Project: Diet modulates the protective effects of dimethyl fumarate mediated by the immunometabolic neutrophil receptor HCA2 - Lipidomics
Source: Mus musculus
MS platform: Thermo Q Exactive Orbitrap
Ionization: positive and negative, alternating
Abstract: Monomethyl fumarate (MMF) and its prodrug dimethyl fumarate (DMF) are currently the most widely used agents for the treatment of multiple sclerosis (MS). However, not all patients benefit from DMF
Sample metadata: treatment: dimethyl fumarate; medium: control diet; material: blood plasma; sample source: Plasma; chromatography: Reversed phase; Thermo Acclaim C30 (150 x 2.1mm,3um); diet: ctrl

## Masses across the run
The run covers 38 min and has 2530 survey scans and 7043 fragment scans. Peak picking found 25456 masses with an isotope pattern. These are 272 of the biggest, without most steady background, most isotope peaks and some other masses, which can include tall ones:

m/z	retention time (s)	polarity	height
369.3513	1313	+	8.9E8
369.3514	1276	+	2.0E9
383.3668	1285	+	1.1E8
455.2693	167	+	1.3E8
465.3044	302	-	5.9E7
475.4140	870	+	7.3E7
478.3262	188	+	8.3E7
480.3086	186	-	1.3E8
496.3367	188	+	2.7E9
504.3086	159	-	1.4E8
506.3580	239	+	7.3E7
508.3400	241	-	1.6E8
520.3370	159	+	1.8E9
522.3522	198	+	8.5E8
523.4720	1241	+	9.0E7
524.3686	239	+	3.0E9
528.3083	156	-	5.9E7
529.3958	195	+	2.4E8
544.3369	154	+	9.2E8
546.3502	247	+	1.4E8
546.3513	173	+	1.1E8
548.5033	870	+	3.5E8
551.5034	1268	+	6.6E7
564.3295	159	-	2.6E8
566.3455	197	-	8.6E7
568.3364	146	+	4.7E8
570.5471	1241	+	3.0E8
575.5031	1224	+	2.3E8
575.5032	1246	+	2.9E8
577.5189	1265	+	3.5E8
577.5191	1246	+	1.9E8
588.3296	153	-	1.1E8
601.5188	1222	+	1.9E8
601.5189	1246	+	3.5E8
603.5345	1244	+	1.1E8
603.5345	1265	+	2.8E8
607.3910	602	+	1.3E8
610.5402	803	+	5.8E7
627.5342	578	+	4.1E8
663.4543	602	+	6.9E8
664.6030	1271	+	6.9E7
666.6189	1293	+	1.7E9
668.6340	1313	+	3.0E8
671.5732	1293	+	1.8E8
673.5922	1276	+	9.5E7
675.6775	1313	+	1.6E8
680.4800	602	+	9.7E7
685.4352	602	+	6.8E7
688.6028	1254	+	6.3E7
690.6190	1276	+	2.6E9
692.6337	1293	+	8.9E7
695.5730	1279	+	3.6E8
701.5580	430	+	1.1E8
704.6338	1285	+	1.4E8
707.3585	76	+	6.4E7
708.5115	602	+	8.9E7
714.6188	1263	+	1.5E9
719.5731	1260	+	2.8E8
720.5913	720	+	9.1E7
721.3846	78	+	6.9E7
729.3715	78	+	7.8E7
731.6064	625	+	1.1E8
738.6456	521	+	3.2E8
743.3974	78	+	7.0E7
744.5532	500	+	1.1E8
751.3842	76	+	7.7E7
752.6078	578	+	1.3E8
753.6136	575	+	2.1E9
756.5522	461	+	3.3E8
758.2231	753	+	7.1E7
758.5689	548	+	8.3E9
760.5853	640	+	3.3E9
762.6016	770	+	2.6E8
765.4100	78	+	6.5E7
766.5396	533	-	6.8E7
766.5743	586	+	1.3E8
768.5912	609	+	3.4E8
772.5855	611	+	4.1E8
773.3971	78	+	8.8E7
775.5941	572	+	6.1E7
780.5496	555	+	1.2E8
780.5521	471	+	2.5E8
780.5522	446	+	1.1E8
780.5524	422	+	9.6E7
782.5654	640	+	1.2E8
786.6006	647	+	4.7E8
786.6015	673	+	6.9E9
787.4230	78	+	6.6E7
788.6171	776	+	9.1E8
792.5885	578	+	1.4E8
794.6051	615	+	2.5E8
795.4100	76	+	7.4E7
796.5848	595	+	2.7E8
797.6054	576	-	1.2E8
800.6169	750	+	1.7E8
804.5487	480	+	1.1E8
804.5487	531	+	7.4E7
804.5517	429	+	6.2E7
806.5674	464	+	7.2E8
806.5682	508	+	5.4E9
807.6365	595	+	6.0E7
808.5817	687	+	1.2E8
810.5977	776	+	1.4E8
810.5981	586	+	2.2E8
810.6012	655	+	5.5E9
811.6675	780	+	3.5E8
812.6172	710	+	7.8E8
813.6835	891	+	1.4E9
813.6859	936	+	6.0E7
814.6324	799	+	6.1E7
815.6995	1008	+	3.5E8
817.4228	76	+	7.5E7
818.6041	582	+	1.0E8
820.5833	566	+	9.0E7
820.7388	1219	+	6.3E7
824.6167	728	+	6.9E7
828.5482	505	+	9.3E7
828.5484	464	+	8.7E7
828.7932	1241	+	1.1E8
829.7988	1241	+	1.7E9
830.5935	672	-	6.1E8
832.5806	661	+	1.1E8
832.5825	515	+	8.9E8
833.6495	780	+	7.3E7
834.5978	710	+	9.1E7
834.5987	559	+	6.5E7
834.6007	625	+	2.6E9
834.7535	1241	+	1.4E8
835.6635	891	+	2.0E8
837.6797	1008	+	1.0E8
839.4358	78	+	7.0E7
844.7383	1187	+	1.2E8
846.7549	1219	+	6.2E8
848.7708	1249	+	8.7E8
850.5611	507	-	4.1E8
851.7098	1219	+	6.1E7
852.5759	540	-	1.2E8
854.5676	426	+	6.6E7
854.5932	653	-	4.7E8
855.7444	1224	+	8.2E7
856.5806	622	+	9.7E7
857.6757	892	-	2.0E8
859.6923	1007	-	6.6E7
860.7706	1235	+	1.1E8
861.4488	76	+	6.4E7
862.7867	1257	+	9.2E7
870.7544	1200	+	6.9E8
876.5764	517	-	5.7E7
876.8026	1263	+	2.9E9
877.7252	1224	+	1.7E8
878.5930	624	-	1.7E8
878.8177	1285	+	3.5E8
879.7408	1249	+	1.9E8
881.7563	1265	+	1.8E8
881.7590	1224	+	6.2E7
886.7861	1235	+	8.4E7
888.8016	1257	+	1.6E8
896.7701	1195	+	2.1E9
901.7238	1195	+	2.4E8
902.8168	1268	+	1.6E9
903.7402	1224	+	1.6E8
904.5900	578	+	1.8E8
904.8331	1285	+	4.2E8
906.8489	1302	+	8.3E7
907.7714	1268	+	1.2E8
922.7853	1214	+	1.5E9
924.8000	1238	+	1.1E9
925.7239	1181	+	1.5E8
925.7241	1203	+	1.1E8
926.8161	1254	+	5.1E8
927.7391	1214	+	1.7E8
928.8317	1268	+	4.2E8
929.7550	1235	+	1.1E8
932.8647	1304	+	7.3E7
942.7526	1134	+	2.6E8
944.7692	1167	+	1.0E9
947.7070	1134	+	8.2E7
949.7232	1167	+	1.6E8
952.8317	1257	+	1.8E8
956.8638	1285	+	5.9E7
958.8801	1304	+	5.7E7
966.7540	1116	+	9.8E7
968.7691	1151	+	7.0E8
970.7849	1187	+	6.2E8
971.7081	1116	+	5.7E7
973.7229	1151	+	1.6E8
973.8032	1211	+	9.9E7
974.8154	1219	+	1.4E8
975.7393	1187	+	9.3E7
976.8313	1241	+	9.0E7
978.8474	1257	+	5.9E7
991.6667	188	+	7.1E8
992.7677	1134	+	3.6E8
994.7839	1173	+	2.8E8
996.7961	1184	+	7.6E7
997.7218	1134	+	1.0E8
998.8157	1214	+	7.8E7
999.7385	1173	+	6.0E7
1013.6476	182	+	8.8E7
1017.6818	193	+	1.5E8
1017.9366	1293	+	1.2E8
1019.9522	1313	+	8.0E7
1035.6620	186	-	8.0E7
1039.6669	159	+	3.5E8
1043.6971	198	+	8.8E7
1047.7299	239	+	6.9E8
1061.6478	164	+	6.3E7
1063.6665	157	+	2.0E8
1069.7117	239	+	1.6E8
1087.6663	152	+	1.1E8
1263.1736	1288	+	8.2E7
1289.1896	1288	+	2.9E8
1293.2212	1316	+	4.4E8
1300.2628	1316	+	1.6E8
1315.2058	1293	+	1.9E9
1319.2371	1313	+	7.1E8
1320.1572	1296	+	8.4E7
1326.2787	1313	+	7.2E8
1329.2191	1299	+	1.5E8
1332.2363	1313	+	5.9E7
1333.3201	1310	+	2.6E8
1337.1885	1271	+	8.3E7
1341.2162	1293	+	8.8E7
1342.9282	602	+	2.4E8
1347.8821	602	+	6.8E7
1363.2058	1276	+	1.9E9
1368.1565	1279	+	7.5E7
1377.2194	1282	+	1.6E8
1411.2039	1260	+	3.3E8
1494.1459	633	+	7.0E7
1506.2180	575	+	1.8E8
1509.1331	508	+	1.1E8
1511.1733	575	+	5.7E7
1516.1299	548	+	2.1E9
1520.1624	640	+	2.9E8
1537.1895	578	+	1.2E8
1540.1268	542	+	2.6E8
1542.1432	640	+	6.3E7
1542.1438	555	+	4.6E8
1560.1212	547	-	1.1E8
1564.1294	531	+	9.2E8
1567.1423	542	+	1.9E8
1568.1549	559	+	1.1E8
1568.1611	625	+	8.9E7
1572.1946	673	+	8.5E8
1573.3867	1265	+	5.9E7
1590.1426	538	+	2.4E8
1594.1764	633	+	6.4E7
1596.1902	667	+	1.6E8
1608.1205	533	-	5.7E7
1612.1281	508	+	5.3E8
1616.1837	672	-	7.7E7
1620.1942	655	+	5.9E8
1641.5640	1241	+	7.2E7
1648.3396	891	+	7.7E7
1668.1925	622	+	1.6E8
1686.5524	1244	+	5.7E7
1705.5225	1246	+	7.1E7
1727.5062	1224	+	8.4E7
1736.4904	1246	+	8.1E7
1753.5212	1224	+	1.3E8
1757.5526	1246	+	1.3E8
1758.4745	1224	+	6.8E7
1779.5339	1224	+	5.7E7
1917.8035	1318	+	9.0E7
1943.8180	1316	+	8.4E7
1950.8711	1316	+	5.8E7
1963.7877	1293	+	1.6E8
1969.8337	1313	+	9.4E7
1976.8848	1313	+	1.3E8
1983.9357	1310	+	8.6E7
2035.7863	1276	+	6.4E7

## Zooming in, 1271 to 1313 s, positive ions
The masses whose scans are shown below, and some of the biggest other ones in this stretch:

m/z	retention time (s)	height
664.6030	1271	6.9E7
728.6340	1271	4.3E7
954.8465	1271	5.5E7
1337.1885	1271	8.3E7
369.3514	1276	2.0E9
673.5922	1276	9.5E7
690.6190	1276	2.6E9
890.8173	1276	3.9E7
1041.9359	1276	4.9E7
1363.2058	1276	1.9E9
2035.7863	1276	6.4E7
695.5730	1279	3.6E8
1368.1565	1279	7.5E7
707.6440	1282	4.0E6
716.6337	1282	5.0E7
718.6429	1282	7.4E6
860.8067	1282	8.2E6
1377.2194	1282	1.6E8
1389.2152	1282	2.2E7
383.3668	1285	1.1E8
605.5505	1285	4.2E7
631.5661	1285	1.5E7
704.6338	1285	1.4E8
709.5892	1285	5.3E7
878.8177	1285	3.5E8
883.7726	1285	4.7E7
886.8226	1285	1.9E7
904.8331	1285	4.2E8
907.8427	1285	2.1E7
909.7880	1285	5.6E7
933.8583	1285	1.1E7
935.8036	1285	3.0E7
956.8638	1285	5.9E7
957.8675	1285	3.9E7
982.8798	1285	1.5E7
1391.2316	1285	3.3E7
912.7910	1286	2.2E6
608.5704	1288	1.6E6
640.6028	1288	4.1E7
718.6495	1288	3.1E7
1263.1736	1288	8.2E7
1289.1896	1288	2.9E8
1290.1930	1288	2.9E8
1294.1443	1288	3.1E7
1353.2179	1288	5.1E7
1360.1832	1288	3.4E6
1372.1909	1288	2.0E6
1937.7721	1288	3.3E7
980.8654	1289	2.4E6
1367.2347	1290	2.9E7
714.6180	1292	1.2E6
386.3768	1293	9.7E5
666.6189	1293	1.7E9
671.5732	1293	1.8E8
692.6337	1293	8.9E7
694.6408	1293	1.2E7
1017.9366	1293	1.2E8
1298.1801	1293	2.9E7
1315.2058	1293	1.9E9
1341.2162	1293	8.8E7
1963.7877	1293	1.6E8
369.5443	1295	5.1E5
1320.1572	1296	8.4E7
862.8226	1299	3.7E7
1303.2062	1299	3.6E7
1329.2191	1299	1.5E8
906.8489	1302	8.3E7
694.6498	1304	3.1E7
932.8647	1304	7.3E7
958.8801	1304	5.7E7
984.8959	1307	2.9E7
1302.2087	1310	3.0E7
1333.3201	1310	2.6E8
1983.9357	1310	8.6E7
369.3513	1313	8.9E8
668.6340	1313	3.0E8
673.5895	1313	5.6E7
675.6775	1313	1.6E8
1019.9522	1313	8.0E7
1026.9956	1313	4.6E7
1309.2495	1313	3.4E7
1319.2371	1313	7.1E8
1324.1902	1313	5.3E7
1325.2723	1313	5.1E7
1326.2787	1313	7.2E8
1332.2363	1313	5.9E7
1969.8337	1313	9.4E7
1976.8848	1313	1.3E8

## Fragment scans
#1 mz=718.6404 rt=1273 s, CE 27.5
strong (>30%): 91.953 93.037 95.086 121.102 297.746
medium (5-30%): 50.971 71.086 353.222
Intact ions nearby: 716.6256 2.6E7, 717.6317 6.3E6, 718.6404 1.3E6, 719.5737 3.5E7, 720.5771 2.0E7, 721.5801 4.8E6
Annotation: Ion formula probably C46H85O5+. What was isolated is the M+1 isotope of that ion.

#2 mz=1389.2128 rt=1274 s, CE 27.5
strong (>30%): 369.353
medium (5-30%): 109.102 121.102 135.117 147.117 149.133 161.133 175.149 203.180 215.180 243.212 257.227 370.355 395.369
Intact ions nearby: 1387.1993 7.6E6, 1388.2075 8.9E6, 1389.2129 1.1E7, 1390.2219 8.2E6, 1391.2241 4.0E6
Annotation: Fragments with one fitting formula: 161.133 C12H17+, 149.133 C11H17+, 147.117 C11H15+, 135.117 C10H15+, 121.102 C9H13+, 109.102 C8H13+.

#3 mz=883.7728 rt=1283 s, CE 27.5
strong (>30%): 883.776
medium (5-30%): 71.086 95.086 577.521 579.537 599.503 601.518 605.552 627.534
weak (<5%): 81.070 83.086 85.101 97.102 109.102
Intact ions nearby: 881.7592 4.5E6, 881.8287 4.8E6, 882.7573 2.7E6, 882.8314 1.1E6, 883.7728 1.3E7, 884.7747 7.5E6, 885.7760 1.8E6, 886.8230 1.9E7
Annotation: C55H104NaO6+; most likely C55H104O6 as [M+Na]+. No structure assigned. Class: Glycerolipids.
Peak formulas, by exact mass: 71.086 = C5H11+; 81.070 = C6H9+; 83.086 = C6H11+; 85.101 = C6H13+; 95.086 = C7H11+; 97.102 = C7H13+; 109.102 = C8H13+; 599.503 = C37H68NaO4+; 627.534 = C39H72NaO4+; 883.776 = precursor

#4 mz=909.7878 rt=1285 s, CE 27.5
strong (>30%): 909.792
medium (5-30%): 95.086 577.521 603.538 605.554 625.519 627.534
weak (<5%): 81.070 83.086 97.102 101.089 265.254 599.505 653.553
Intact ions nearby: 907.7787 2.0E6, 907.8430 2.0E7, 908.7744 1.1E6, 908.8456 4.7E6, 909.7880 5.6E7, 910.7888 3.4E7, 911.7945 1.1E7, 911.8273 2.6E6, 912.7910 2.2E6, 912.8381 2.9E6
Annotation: Ion formula probably C57H106NaO6+.
Peak formulas, by exact mass: 81.070 = C6H9+; 83.086 = C6H11+; 95.086 = C7H11+; 97.102 = C7H13+; 265.254 = C18H33O+; 625.519 = C39H70NaO4+; 653.553 = C41H74NaO4+; 909.792 = precursor

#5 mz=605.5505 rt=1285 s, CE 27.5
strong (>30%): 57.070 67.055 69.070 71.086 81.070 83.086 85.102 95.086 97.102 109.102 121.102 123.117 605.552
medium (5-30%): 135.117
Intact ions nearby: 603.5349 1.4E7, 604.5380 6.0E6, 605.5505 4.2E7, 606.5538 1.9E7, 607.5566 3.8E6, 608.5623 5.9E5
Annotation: Elutes with scan 3, which has this ion among its fragments, so it may be a piece broken off in the ion source. Going by this scan only: Ion formula C39H73O4+; adduct and structure open. Class: Glycerolipids.
Peak formulas, by exact mass: 57.070 = C4H9+; 67.055 = C5H7+; 69.070 = C5H9+; 71.086 = C5H11+; 81.070 = C6H9+; 83.086 = C6H11+; 85.102 = C6H13+; 95.086 = C7H11+; 97.102 = C7H13+; 109.102 = C8H13+; 121.102 = C9H13+; 123.117 = C9H15+; 135.117 = C10H15+; 605.552 = precursor

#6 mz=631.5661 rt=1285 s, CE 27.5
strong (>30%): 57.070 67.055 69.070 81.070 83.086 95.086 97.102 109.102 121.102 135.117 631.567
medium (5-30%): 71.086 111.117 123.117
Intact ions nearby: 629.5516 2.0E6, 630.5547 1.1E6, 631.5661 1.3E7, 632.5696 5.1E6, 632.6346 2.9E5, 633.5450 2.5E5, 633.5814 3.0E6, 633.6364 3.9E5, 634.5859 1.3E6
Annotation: C41H75O4+; most likely C41H76O5 as [M+H-H2O]+. No structure assigned. Class: Glycerolipids.
Peak formulas, by exact mass: 57.070 = C4H9+; 67.055 = C5H7+; 69.070 = C5H9+; 71.086 = C5H11+; 81.070 = C6H9+; 83.086 = C6H11+; 95.086 = C7H11+; 97.102 = C7H13+; 109.102 = C8H13+; 111.117 = C8H15+; 121.102 = C9H13+; 123.117 = C9H15+; 135.117 = C10H15+; 631.567 = precursor

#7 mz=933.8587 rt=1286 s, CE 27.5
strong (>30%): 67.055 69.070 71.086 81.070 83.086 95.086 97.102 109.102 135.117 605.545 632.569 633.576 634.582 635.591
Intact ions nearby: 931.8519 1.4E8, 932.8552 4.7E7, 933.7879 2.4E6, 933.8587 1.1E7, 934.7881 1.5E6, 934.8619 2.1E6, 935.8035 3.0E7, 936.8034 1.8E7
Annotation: Ion formula C58H113N2O6+; adduct and structure open. This ion alone may not settle the call.
Peak formulas, by exact mass: 67.055 = C5H7+; 69.070 = C5H9+; 71.086 = C5H11+; 81.070 = C6H9+; 83.086 = C6H11+; 95.086 = C7H11+; 97.102 = C7H13+; 109.102 = C8H13+; 135.117 = C10H15+; 605.545 = C34H73N2O6+; 633.576 = C36H77N2O6+; 634.582 = C40H76NO4+

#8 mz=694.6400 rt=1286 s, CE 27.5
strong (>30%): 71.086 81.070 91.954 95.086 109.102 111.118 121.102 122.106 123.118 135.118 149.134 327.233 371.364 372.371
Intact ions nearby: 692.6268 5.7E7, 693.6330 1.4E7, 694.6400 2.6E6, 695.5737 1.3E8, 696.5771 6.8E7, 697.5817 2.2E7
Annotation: Fragments with one fitting formula: 149.134 C11H17+, 135.118 C10H15+, 123.118 C9H15+, 121.102 C9H13+, 111.118 C8H15+, 109.102 C8H13+, 95.086 C7H11+, 81.070 C6H9+, 71.086 C5H11+.

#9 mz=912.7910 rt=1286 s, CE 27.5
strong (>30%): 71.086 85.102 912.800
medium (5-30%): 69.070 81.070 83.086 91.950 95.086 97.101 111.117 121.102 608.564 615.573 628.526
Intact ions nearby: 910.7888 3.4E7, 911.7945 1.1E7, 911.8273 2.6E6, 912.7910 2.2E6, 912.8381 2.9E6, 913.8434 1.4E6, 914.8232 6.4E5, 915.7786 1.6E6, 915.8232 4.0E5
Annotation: Fragments with one fitting formula: 121.102 C9H13+, 111.117 C8H15+, 97.101 C7H13+, 95.086 C7H11+, 85.102 C6H13+, 83.086 C6H11+, 81.070 C6H9+, 71.086 C5H11+, 69.070 C5H9+. The spectrum may be mixed.

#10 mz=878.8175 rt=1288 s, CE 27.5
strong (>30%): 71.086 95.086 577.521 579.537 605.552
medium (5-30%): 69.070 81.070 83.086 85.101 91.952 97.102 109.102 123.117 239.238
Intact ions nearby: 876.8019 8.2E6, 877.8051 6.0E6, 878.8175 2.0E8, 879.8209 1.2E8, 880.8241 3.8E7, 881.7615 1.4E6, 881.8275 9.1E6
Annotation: Elutes with scan 3, and the two masses fit one molecule, C55H104O6, as [M+Na]+ there and [M+NH4]+ here. triacylglycerol; TG 52:1; C55H104O6; [M+NH4]+.
Peak formulas, by exact mass: 69.070 = C5H9+; 71.086 = C5H11+; 81.070 = C6H9+; 83.086 = C6H11+; 85.101 = C6H13+; 95.086 = C7H11+; 97.102 = C7H13+; 109.102 = C8H13+; 123.117 = C9H15+; 239.238 = C16H31O+; 577.521 = C37H69O4+; 579.537 = C37H71O4+; 605.552 = C39H73O4+

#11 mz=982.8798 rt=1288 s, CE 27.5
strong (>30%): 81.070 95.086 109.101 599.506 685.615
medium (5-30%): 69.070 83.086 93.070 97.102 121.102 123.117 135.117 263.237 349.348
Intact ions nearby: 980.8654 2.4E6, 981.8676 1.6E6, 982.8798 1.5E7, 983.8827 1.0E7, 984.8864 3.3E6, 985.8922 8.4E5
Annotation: Lipid: TG 60:5 (C63H112O6, [M+NH4]+).
Peak formulas, by exact mass: 69.070 = C5H9+; 81.070 = C6H9+; 83.086 = C6H11+; 93.070 = C7H9+; 95.086 = C7H11+; 97.102 = C7H13+; 109.101 = C8H13+; 121.102 = C9H13+; 123.117 = C9H15+; 135.117 = C10H15+; 263.237 = C18H31O+; 349.348 = C24H45O+; 599.506 = C39H67O4+; 685.615 = C45H81O4+

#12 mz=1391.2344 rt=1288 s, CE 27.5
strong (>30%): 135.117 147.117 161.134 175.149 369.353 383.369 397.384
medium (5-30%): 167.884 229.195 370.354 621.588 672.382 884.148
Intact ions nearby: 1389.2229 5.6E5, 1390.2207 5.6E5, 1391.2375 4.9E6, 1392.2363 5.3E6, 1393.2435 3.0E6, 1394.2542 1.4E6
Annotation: Likely SE 28:1/20:4, CCC=CCC=CCC=CCC=CCCCCCCC(=O)OC1CCC2(C)C(=CCC3C2CCC2(C)C(C(C)CCC(C)C(C)C)CCC32)C1 or a close isomer (C48H78O2, [2M+NH4]+). Class: Steroids and steroid derivatives. This ion alone may not settle the call.
Peak formulas, by exact mass: 135.117 = C10H15+; 147.117 = C11H15+; 161.134 = C12H17+; 175.149 = C13H19+; 229.195 = C17H25+; 369.353 = C27H45+; 383.369 = C28H47+; 397.384 = C29H49+

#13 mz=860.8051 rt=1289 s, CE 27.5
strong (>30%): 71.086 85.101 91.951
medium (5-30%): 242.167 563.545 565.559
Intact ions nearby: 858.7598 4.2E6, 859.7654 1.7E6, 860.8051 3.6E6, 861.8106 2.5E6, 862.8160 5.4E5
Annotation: Ion formula probably C55H106NO5+.
Peak formulas, by exact mass: 71.086 = C5H11+; 85.101 = C6H13+; 242.167 = C17H22O+•; 563.545 = C37H71O3+; 565.559 = C37H73O3+

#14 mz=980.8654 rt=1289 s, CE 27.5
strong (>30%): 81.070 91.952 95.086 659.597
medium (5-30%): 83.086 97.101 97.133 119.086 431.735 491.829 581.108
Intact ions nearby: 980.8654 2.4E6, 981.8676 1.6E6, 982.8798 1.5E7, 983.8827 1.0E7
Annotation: Ion formula probably C63H114NO6+. Class: Glycerolipids.
Peak formulas, by exact mass: 81.070 = C6H9+; 83.086 = C6H11+; 95.086 = C7H11+; 97.101 = C7H13+; 119.086 = C9H11+; 659.597 = C43H79O4+

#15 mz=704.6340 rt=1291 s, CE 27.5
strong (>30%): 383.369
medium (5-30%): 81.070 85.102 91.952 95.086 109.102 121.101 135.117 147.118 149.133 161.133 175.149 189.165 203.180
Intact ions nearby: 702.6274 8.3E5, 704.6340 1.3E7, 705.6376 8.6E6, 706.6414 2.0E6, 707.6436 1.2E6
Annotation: Appears at about the same time as scan 12, and together they fit one molecule, C48H78O2, as [2M+NH4]+ there and [M+NH4]+ here. So this ion is probably C48H82NO2+.
Possible structures for C48H78O2 [M+NH4]+ (probability): 0.50 CCCCCC=CCC=CCC=CCCCCCCC(=O)OC1CCC2(C)C(=CCC3C2CCC2(C)C(C(C)C=CC(C)C(C)C)CCC32)C1; 0.06 CCC=CCC=CCC=CCC=CCCCCCC(=O)OC1CCC2(C)C(=CCC3C2CCC2(C)C(C(C)CCC(CC)C(C)C)CCC32)C1; 0.44 not listed
Peak formulas, by exact mass: 81.070 = C6H9+; 85.102 = C6H13+; 95.086 = C7H11+; 109.102 = C8H13+; 121.101 = C9H13+; 135.117 = C10H15+; 147.118 = C11H15+; 149.133 = C11H17+; 161.133 = C12H17+; 175.149 = C13H19+; 189.165 = C14H21+; 203.180 = C15H23+; 383.369 = C28H47+

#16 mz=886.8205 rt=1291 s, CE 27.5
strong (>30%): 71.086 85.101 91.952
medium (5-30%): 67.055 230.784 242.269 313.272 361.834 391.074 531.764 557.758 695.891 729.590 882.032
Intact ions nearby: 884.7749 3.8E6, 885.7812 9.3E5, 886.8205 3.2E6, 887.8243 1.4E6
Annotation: Ion formula C57H108NO5+; adduct and structure open. This ion alone may not settle the call.

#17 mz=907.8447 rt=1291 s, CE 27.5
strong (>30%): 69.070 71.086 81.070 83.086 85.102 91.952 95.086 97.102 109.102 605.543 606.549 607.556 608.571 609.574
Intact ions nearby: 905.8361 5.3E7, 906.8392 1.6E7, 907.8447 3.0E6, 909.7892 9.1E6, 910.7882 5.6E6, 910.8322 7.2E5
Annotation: Ion formula C56H111N2O6+; adduct and structure open. This ion alone may not settle the call.
Peak formulas, by exact mass: 69.070 = C5H9+; 71.086 = C5H11+; 81.070 = C6H9+; 83.086 = C6H11+; 85.102 = C6H13+; 95.086 = C7H11+; 97.102 = C7H13+; 109.102 = C8H13+; 605.543 = C38H71NO4+•; 606.549 = C38H72NO4+

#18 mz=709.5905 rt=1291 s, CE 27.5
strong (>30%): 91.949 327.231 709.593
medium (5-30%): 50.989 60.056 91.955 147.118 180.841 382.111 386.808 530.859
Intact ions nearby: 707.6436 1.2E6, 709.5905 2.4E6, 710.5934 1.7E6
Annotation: C48H78NaO2+; most likely C48H78O2 as [M+Na]+. No structure assigned. Class: Steroids and steroid derivatives. This ion alone may not settle the call.
Peak formulas, by exact mass: 147.118 = C11H15+; 709.593 = precursor

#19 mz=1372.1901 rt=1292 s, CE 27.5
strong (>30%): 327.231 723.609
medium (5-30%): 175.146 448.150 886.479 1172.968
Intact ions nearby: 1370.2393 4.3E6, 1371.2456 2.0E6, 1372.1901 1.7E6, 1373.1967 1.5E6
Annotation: Ion formula probably C94H156NaO4+. This ion alone may not settle the call. Much of the strong signal is not assigned to this ion.

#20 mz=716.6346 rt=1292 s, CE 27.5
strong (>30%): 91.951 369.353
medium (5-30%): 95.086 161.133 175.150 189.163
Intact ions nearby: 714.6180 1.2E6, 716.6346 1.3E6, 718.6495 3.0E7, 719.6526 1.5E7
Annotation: Level 3: CE 22:5 | C49H78O2 | [M+NH4]+.
Peak formulas, by exact mass: 95.086 = C7H11+; 161.133 = C12H17+; 175.150 = C13H19+; 189.163 = C14H21+; 369.353 = C27H45+

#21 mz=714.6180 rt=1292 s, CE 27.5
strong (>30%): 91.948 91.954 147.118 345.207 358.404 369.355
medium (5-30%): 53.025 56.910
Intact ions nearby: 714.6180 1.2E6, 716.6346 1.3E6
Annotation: Ion formula C49H80NO2+; adduct and structure open. Much of the strong signal is not assigned to this ion.

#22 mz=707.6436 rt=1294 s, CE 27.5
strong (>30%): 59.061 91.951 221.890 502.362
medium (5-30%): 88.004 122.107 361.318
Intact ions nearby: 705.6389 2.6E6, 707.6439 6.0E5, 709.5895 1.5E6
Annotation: Ion formula probably C47H83N2O2+. This ion alone may not settle the call. Much of the strong signal is not assigned to this ion.

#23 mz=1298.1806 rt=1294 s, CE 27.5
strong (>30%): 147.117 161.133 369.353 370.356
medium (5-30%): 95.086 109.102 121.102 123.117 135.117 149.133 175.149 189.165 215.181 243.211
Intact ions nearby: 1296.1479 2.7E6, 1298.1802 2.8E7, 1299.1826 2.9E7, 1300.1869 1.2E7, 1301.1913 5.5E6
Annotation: Lipid CE 18:2 (C45H76O2, [2M+H]+); chains and positions are not fixed. This ion alone may not settle the call.
Peak formulas, by exact mass: 95.086 = C7H11+; 109.102 = C8H13+; 121.102 = C9H13+; 123.117 = C9H15+; 135.117 = C10H15+; 147.117 = C11H15+; 149.133 = C11H17+; 161.133 = C12H17+; 175.149 = C13H19+; 189.165 = C14H21+; 215.181 = C16H23+; 243.211 = C18H27+; 369.353 = C27H45+

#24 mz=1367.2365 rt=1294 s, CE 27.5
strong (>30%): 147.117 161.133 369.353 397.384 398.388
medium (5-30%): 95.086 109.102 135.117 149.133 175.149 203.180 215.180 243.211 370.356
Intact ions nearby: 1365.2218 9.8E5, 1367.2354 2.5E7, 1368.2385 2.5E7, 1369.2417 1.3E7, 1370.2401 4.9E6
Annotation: Probably CE 20:3, C47H78O2, as [2M+NH4]+. This ion alone may not settle the call.
Peak formulas, by exact mass: 95.086 = C7H11+; 109.102 = C8H13+; 135.117 = C10H15+; 147.117 = C11H15+; 149.133 = C11H17+; 161.133 = C12H17+; 175.149 = C13H19+; 203.180 = C15H23+; 215.180 = C16H23+; 243.211 = C18H27+; 369.353 = C27H45+; 397.384 = C29H49+

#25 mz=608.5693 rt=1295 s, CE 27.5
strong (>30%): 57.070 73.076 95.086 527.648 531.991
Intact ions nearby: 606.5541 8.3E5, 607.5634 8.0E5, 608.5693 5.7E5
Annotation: Ion formula probably C39H75O4+. What was isolated is the M+1 isotope of that ion.

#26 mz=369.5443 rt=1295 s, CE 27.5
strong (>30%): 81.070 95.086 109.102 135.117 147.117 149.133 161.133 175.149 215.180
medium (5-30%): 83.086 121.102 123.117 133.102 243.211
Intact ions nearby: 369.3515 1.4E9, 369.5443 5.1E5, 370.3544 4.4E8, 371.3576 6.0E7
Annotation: Fragments with one fitting formula: 161.133 C12H17+, 149.133 C11H17+, 147.117 C11H15+, 135.117 C10H15+, 133.102 C10H13+, 123.117 C9H15+, 121.102 C9H13+, 109.102 C8H13+, 95.086 C7H11+, 83.086 C6H11+, 81.070 C6H9+. The spectrum may be mixed.

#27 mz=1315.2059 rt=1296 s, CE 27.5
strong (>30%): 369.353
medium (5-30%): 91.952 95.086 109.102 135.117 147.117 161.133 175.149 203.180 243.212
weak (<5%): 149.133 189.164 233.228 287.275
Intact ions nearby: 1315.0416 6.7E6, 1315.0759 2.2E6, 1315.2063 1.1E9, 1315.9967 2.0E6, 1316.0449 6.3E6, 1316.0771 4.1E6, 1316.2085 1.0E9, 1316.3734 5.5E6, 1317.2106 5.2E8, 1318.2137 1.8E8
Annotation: Appears at about the same time as scan 23, and together they fit one molecule, C45H76O2, as [2M+H]+ there and [2M+NH4]+ here. Lipid CE 18:2 (C45H76O2, [2M+NH4]+); chains and positions are not fixed. This ion alone may not settle the call.
Peak formulas, by exact mass: 95.086 = C7H11+; 109.102 = C8H13+; 135.117 = C10H15+; 147.117 = C11H15+; 149.133 = C11H17+; 161.133 = C12H17+; 175.149 = C13H19+; 189.164 = C14H21+; 203.180 = C15H23+; 233.228 = C17H29+; 243.212 = C18H27+; 287.275 = C21H35+; 369.353 = C27H45+

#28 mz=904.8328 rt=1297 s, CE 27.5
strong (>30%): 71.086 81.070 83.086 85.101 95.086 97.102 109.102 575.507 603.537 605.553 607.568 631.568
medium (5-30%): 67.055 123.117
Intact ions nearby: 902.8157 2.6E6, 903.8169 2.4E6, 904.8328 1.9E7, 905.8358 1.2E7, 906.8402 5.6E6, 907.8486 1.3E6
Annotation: Lipid: TG 54:2 (C57H106O6, [M+NH4]+). Only the total of carbons and double bonds is known.
Peak formulas, by exact mass: 67.055 = C5H7+; 71.086 = C5H11+; 81.070 = C6H9+; 83.086 = C6H11+; 85.101 = C6H13+; 95.086 = C7H11+; 97.102 = C7H13+; 109.102 = C8H13+; 123.117 = C9H15+; 575.507 = C37H67O4+; 603.537 = C39H71O4+; 605.553 = C39H73O4+; 607.568 = C39H75O4+; 631.568 = C41H75O4+

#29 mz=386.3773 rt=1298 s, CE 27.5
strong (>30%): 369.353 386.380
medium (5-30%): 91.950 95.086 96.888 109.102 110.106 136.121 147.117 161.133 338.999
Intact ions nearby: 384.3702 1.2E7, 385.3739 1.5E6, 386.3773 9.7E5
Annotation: Ion formula probably C27H48N+.
Peak formulas, by exact mass: 95.086 = C7H11+; 109.102 = C8H13+; 147.117 = C11H15+; 161.133 = C12H17+; 369.353 = C27H45+; 386.380 = precursor

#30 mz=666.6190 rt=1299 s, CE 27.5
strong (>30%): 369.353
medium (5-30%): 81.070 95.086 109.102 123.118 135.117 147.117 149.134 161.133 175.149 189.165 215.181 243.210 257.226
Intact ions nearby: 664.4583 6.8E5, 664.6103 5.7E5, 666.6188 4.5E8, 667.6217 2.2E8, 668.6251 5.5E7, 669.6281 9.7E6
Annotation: Appears at about the same time as scan 23, and together they fit one molecule, C45H76O2, as [2M+H]+ there and [M+NH4]+ here. [M+NH4]+ of CE 18:2, C45H76O2 (rule-based lipid annotation).
Peak formulas, by exact mass: 81.070 = C6H9+; 95.086 = C7H11+; 109.102 = C8H13+; 123.118 = C9H15+; 135.117 = C10H15+; 147.117 = C11H15+; 149.134 = C11H17+; 161.133 = C12H17+; 175.149 = C13H19+; 189.165 = C14H21+; 215.181 = C16H23+; 243.210 = C18H27+; 257.226 = C19H29+; 369.353 = C27H45+

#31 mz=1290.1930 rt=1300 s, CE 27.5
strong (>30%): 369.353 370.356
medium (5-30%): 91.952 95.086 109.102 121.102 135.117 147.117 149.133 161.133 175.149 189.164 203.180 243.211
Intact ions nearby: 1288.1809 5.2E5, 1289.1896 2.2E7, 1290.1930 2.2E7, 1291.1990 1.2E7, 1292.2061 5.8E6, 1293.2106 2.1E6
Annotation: Fragments with one fitting formula: 161.133 C12H17+, 149.133 C11H17+, 147.117 C11H15+, 135.117 C10H15+, 121.102 C9H13+, 109.102 C8H13+, 95.086 C7H11+.

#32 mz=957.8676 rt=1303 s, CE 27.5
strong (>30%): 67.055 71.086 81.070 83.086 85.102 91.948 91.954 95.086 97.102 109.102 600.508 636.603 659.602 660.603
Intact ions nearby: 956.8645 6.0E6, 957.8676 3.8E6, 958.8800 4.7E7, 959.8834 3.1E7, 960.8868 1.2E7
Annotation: Ion formula C61H114NO6+; adduct and structure open. Class: Glycerolipids. What was isolated is the M+1 isotope of that ion.

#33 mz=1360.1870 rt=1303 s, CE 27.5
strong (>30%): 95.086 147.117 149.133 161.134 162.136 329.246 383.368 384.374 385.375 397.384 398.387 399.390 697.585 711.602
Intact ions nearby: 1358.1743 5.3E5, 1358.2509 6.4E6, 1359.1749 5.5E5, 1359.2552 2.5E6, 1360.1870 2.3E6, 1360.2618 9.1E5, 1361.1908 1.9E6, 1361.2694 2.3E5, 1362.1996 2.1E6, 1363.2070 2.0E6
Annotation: Fragments with one fitting formula: 161.134 C12H17+, 149.133 C11H17+, 147.117 C11H15+, 95.086 C7H11+.

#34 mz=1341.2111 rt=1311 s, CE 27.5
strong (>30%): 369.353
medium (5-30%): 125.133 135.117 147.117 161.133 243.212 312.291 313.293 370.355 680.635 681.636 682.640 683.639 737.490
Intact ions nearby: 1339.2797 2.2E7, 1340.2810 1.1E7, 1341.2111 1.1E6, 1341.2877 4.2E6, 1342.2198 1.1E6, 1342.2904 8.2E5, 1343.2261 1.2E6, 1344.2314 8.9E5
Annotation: Ion formula probably C90H159NNaO4+. This ion alone may not settle the call. The spectrum may be mixed.
Peak formulas, by exact mass: 125.133 = C9H17+; 135.117 = C10H15+; 147.117 = C11H15+; 161.133 = C12H17+; 243.212 = C18H27+; 312.291 = C19H38NO2+

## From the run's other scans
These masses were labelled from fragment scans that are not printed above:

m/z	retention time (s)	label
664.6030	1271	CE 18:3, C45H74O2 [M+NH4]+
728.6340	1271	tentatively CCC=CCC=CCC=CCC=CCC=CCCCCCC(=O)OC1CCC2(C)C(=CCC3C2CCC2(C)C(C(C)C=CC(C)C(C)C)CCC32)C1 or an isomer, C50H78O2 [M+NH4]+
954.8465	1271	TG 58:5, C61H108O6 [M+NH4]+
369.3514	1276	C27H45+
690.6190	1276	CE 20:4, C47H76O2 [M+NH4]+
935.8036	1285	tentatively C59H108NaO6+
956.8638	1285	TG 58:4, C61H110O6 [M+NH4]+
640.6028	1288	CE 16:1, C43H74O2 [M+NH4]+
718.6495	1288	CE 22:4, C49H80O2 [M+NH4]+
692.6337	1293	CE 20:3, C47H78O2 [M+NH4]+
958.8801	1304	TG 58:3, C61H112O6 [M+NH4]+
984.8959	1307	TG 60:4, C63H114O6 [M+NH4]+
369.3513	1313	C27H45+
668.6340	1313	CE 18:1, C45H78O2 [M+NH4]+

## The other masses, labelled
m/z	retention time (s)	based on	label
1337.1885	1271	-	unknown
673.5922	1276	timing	probably [M+H]+ of the molecule that gives 690.6190 (CE 20:4)
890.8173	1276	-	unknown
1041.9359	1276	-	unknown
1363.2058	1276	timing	probably [2M+NH4]+ of the molecule that gives 690.6190 (CE 20:4)
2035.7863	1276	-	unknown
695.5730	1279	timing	probably [M+Na]+ of the molecule that gives 690.6190 (CE 20:4)
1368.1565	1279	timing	probably [2M+Na]+ of the molecule that gives 690.6190 (CE 20:4)
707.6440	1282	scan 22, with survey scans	probably an isotope peak of 704.6338, and not the ion that its scan alone suggests
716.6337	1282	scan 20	CE 22:5, C49H78O2 [M+NH4]+
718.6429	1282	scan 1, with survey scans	probably an isotope peak of 716.6337
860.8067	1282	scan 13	tentatively C55H106NO5+
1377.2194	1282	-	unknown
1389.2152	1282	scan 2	unknown
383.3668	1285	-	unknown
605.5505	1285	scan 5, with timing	C39H73O4+, probably an in-source fragment of the molecule that gives 878.8177 (TG 52:1)
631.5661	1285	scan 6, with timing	C41H75O4+, probably an in-source fragment of the molecule that gives 904.8331 (TG 54:2)
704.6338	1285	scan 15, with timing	probably [M+NH4]+ of the molecule that gives 1391.2316 (likely SE 28:1/20:4 or an isomer)
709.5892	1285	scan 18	probably C48H78O2 [M+Na]+
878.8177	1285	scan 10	TG 52:1, C55H104O6 [M+NH4]+
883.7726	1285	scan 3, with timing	probably [M+Na]+ of the molecule that gives 878.8177 (TG 52:1)
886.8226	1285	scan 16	probably C57H108NO5+
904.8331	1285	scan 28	TG 54:2, C57H106O6 [M+NH4]+
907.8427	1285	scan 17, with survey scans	probably an isotope peak of 904.8331, and not the ion that its scan alone suggests
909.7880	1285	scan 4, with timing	probably [M+Na]+ of the molecule that gives 904.8331 (TG 54:2)
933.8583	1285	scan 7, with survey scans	probably an isotope peak of 930.8483, and not the ion that its scan alone suggests
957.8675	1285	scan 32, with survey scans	probably an isotope peak of 956.8638
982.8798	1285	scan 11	TG 60:5, C63H112O6 [M+NH4]+
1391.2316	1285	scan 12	likely SE 28:1/20:4 or an isomer, C48H78O2 [2M+NH4]+
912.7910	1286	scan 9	unknown
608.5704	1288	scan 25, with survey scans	probably an isotope peak of 607.5651
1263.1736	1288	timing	probably [2M+NH4]+ of the molecule that gives 640.6028 (CE 16:1)
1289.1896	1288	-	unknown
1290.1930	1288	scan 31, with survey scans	probably an isotope peak of 1289.1896
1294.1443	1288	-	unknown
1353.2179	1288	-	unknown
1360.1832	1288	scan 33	unknown
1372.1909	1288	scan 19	tentatively C94H156NaO4+ (the spectrum may be mixed)
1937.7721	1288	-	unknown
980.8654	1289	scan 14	tentatively C63H114NO6+
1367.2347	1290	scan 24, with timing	probably [2M+NH4]+ of the molecule that gives 692.6337 (CE 20:3)
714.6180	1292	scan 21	probably C49H80NO2+ (the spectrum may be mixed)
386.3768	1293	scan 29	tentatively C27H48N+
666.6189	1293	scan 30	CE 18:2, C45H76O2 [M+NH4]+
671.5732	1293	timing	probably [M+Na]+ of the molecule that gives 666.6189 (CE 18:2)
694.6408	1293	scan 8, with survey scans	probably an isotope peak of 692.6337
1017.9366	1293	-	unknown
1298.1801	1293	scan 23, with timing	probably [2M+H]+ of the molecule that gives 666.6189 (CE 18:2)
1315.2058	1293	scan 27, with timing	probably [2M+NH4]+ of the molecule that gives 666.6189 (CE 18:2)
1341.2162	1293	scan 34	tentatively C90H159NNaO4+ (the spectrum may be mixed)
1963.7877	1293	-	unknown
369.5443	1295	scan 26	unknown
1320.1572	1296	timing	probably [2M+Na]+ of the molecule that gives 666.6189 (CE 18:2)
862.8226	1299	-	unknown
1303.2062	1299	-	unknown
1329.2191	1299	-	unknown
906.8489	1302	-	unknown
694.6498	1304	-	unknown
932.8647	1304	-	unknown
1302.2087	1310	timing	probably [2M+H]+ of the molecule that gives 668.6340 (CE 18:1)
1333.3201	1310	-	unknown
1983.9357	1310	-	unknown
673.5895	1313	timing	probably [M+Na]+ of the molecule that gives 668.6340 (CE 18:1)
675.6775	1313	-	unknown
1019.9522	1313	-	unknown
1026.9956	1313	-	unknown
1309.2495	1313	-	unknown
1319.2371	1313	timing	probably [2M+NH4]+ of the molecule that gives 668.6340 (CE 18:1)
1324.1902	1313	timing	probably [2M+Na]+ of the molecule that gives 668.6340 (CE 18:1)
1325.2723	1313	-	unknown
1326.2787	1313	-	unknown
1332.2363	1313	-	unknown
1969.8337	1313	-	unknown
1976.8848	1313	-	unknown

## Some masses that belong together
- At 1276 s, 5 masses probably come from one molecule, CE 20:4 (C47H76O2): 690.6190 [M+NH4]+, 673.5922 [M+H]+, 695.5730 [M+Na]+, 1368.1565 [2M+Na]+ and 1363.2058 [2M+NH4]+.
- At 1285 s, 3 masses probably come from one molecule, TG 54:2 (C57H106O6): 904.8331 [M+NH4]+, 909.7880 [M+Na]+ and 631.5661 fragment.
- At 1285 s, 3 masses probably come from one molecule, TG 52:1 (C55H104O6): 878.8177 [M+NH4]+, 883.7726 [M+Na]+ and 605.5505 fragment.
- At 1285 s, 2 masses probably come from one molecule, likely SE 28:1/20:4 or an isomer (C48H78O2): 1391.2316 [2M+NH4]+ and 704.6338 [M+NH4]+.
- At 1288 s, 2 masses probably come from one molecule, CE 16:1 (C43H74O2): 640.6028 [M+NH4]+ and 1263.1736 [2M+NH4]+.
- At 1293 s, 5 masses probably come from one molecule, CE 18:2 (C45H76O2): 666.6189 [M+NH4]+, 671.5732 [M+Na]+, 1298.1801 [2M+H]+, 1320.1572 [2M+Na]+ and 1315.2058 [2M+NH4]+.
- At 1293 s, 2 masses probably come from one molecule, CE 20:3 (C47H78O2): 692.6337 [M+NH4]+ and 1367.2347 [2M+NH4]+.
- At 1313 s, 5 masses probably come from one molecule, CE 18:1 (C45H78O2): 668.6340 [M+NH4]+, 673.5895 [M+Na]+, 1302.2087 [2M+H]+, 1324.1902 [2M+Na]+ and 1319.2371 [2M+NH4]+.